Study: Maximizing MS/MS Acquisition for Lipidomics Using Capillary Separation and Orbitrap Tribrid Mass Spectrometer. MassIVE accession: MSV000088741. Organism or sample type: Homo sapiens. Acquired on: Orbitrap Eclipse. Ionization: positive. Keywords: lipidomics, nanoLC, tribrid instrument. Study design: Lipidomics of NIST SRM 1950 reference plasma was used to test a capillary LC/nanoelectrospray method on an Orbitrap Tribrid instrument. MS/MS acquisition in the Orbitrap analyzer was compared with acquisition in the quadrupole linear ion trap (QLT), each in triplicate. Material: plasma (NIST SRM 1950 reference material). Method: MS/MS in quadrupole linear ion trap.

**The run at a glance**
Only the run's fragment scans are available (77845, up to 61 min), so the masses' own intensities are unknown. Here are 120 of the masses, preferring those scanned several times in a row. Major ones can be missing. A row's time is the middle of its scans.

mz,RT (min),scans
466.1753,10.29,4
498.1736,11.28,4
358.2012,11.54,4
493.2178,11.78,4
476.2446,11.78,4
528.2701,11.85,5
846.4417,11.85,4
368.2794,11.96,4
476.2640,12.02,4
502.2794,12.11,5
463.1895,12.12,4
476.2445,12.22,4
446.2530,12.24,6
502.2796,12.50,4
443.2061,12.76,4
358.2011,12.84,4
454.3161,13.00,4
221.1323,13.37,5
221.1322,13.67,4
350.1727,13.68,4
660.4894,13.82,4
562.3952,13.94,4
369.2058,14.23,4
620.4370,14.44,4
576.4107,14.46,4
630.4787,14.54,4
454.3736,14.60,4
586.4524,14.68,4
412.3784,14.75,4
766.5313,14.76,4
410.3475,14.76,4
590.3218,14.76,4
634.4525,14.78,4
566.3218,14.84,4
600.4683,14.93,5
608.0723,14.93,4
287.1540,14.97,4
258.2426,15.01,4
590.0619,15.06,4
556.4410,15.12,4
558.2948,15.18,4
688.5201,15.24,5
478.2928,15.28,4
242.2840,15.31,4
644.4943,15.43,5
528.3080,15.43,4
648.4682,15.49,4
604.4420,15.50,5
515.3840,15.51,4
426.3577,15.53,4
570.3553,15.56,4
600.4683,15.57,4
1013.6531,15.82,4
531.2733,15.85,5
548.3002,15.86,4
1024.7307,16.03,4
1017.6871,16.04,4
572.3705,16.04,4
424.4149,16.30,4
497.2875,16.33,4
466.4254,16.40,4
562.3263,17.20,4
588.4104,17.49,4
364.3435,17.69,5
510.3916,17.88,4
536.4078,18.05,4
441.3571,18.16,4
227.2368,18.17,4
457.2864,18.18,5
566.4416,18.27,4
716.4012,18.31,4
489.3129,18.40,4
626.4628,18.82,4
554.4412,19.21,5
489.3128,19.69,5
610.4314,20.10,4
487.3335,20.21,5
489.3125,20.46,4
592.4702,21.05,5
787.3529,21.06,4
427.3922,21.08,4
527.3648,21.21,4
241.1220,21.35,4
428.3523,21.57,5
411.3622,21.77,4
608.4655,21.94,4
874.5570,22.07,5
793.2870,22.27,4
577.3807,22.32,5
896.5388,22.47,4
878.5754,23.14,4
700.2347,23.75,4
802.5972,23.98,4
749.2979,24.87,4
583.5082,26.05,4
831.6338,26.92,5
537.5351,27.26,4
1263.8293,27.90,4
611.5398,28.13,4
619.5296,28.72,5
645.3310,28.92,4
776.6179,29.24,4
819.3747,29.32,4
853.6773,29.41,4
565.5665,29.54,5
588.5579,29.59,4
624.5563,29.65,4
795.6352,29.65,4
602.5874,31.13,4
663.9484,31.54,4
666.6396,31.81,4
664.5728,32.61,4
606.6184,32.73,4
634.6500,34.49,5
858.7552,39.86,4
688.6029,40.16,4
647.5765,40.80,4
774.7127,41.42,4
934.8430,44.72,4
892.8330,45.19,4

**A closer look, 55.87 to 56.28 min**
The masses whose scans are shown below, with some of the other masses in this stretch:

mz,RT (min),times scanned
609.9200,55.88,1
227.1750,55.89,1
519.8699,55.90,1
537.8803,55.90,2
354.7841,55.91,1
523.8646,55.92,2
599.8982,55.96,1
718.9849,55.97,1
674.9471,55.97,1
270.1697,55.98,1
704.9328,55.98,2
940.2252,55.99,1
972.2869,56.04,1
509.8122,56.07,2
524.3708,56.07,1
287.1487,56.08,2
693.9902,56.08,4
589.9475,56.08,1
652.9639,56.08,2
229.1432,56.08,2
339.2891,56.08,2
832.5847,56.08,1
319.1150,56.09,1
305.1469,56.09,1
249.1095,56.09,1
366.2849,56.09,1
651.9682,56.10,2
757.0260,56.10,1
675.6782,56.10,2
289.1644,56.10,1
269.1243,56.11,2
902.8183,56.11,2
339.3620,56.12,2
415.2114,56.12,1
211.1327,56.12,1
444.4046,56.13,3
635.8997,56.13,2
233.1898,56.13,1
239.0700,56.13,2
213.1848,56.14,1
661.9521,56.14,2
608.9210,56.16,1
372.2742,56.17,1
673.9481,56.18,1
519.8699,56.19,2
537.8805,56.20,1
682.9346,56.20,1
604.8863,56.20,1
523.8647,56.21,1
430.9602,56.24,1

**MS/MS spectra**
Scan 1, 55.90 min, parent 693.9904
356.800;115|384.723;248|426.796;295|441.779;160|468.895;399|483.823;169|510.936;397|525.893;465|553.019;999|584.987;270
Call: Reads as inorganic or metal-containing ion. Estimated probability 0.65.

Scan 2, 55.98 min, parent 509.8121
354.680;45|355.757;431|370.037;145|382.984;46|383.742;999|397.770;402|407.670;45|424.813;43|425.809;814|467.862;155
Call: Reads as inorganic or metal-containing ion. Estimated probability 0.65.

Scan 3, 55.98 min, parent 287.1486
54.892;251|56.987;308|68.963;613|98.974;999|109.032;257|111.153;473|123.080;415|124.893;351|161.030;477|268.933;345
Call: No confident match or formula.

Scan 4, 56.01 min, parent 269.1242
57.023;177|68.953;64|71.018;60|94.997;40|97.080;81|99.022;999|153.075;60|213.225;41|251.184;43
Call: Ranked ion formulas (unconfirmed): C11H17N4O4+, score 0.09.

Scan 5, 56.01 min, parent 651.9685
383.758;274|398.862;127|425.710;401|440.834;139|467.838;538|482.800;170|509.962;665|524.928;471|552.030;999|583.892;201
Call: Reads as inorganic or metal-containing ion. Estimated probability 0.65.

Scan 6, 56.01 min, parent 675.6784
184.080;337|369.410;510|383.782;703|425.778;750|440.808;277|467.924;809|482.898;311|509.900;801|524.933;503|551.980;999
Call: Reads as inorganic or metal-containing ion. Estimated probability 0.65.

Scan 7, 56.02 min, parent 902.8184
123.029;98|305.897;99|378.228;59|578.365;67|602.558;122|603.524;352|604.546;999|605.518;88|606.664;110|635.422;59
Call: Ion formula C57H108NO6+; adduct and structure open.

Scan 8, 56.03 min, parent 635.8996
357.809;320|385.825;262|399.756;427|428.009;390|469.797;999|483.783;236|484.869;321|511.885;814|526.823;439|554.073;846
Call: Reads as inorganic or metal-containing ion. Estimated probability 0.65.

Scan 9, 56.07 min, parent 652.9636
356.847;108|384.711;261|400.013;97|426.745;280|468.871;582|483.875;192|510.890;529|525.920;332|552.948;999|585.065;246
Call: Reads as inorganic or metal-containing ion. Estimated probability 0.65.

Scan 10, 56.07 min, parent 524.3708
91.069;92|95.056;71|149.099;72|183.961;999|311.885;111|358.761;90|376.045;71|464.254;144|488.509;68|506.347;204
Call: Tentative composition C26H55NO7P+. This scan alone may not settle the call.

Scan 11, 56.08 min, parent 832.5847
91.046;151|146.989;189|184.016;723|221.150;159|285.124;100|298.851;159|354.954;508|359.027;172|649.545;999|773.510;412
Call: Probably PC 40:7, C48H82NO8P, as [M+H]+. This scan alone may not settle the call. Estimated probability 0.73.
Annotated peaks:
m/z 773.510 C45H74O8P+ loss of C3H9N
m/z 285.124 C14H22O4P+
m/z 184.016 C7H7NO3P+

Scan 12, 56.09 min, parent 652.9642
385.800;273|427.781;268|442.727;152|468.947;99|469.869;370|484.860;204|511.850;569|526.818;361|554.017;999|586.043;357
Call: Reads as inorganic or metal-containing ion. Estimated probability 0.65.

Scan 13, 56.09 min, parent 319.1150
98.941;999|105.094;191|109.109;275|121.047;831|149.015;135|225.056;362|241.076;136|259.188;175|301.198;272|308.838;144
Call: No annotation.

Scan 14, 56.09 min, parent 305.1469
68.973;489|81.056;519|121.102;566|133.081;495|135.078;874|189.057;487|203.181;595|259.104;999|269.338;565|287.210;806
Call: Tentative composition C14H22N2NaO4+. This ion alone may not settle the call.

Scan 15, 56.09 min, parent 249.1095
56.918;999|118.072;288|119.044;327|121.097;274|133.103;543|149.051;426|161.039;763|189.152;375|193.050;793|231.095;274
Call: Tentative composition C12H18NaO4+. This ion alone may not settle the call. Much of the strong signal is not assigned to this ion.

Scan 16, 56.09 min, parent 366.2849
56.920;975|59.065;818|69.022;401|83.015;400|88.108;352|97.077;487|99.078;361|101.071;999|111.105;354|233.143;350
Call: Unassigned.

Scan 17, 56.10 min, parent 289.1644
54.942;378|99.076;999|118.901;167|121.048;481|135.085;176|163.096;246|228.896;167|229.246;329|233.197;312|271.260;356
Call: Unassigned.

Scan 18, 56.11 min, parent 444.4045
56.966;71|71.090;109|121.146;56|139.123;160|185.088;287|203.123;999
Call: Ion formula C26H54NO4+; adduct and structure open. This scan alone may not settle the call. Much of the strong signal is not assigned to this ion.

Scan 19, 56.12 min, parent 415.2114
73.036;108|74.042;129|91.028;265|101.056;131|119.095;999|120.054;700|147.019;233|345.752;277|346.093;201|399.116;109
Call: Tentative composition C24H31O6+. This scan alone may not settle the call. Much of the strong signal is not assigned to this ion.

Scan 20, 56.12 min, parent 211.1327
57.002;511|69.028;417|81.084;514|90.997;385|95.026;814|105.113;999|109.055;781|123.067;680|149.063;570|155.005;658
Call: No confident match or formula.

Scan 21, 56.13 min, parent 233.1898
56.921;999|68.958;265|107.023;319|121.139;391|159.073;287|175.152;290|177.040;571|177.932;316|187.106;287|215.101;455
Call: Unassigned.

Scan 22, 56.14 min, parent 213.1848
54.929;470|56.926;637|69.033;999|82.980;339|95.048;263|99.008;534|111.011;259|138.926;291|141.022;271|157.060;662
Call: Tentative composition C13H25O2+. Much of the strong signal is not assigned to this ion.

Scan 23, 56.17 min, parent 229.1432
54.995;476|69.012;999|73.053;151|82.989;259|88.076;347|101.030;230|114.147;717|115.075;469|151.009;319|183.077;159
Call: Tentative composition C12H21O4+. This ion alone may not settle the call.

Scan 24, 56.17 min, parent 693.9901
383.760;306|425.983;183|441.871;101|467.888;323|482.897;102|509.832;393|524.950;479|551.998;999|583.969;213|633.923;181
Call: Reads as inorganic or metal-containing ion. Estimated probability 0.65.

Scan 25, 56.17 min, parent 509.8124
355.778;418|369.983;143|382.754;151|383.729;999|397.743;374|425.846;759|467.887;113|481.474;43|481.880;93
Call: Reads as inorganic or metal-containing ion. Estimated probability 0.65.

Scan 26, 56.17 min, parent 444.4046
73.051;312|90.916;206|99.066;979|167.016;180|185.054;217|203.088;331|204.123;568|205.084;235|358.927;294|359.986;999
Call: Tentative composition C26H54NO4+. This scan alone may not settle the call. Much of the strong signal is not assigned to this ion.

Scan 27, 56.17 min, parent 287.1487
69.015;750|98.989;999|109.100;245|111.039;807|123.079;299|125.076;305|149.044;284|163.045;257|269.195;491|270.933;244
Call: Not annotated.

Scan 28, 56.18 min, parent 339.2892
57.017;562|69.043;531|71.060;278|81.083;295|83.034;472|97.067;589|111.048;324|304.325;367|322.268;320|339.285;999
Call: No confident match or formula.

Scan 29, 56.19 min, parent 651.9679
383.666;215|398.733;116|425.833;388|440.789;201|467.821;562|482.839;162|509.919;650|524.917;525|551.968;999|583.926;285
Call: Reads as inorganic or metal-containing ion. Estimated probability 0.65.

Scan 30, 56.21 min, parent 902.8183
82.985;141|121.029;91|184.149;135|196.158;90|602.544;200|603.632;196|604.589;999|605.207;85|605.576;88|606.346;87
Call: Tentative composition C57H108NO6+.

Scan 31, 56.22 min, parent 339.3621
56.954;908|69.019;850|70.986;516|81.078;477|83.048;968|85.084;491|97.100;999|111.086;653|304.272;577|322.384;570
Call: No annotation.

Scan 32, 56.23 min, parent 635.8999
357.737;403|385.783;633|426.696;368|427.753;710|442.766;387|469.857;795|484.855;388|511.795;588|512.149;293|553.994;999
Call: Reads as inorganic or metal-containing ion. Estimated probability 0.65.

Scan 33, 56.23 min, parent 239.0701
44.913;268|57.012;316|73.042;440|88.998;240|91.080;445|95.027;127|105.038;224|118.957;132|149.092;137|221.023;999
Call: Tentative composition C15H11O3+. Much of the strong signal is not assigned to this ion.

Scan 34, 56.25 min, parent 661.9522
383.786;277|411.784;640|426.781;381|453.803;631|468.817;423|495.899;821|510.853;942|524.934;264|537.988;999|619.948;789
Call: Reads as inorganic or metal-containing ion. Estimated probability 0.65.

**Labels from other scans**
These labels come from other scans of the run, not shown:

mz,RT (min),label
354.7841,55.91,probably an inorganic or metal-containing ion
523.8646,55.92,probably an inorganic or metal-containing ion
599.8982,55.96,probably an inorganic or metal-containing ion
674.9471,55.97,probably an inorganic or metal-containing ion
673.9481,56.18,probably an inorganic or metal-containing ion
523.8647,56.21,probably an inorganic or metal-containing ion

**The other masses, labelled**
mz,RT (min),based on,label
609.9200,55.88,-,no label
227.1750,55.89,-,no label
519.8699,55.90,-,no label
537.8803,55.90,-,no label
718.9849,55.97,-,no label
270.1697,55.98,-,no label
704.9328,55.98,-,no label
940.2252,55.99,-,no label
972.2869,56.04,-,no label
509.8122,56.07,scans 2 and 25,probably an inorganic or metal-containing ion
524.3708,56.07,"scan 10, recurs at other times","tentatively C26H55NO7P+ (perhaps background, or a peak's tail)"
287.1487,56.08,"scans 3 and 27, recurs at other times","no label (perhaps background, or a peak's tail)"
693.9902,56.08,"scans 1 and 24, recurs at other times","probably an inorganic or metal-containing ion (perhaps background, or a peak's tail)"
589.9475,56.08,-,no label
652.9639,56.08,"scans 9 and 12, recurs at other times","probably an inorganic or metal-containing ion (perhaps background, or a peak's tail)"
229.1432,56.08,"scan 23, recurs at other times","tentatively C12H21O4+ (perhaps background, or a peak's tail)"
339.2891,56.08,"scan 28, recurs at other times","no label (perhaps background, or a peak's tail)"
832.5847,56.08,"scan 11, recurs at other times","likely PC 40:7, C48H82NO8P [M+H]+ (perhaps background, or a peak's tail)"
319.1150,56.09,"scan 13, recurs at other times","no label (perhaps background, or a peak's tail)"
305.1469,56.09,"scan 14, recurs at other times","tentatively C14H22N2NaO4+ (perhaps background, or a peak's tail)"
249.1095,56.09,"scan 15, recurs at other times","tentatively C12H18NaO4+ (the spectrum may be mixed) (perhaps background, or a peak's tail)"
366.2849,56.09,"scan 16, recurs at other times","no label (perhaps background, or a peak's tail)"
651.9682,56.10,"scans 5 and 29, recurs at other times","probably an inorganic or metal-containing ion (perhaps background, or a peak's tail)"
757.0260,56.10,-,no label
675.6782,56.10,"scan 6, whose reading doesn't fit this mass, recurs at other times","no label (perhaps background, or a peak's tail)"
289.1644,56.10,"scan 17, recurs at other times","no label (perhaps background, or a peak's tail)"
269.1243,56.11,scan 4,no label
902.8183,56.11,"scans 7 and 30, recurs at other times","probably C57H108NO6+ (perhaps background, or a peak's tail)"
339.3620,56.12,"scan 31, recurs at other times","no label (perhaps background, or a peak's tail)"
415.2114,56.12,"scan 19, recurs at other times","tentatively C24H31O6+ (the spectrum may be mixed) (perhaps background, or a peak's tail)"
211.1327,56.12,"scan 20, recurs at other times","no label (perhaps background, or a peak's tail)"
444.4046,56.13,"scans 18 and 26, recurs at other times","probably C26H54NO4+ (the spectrum may be mixed) (perhaps background, or a peak's tail)"
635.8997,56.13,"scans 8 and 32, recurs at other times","probably an inorganic or metal-containing ion (perhaps background, or a peak's tail)"
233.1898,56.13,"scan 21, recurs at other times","no label (perhaps background, or a peak's tail)"
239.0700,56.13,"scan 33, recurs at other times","tentatively C15H11O3+ (the spectrum may be mixed) (perhaps background, or a peak's tail)"
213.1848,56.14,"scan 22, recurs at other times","tentatively C13H25O2+ (the spectrum may be mixed) (perhaps background, or a peak's tail)"
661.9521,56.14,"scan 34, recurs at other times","probably an inorganic or metal-containing ion (perhaps background, or a peak's tail)"
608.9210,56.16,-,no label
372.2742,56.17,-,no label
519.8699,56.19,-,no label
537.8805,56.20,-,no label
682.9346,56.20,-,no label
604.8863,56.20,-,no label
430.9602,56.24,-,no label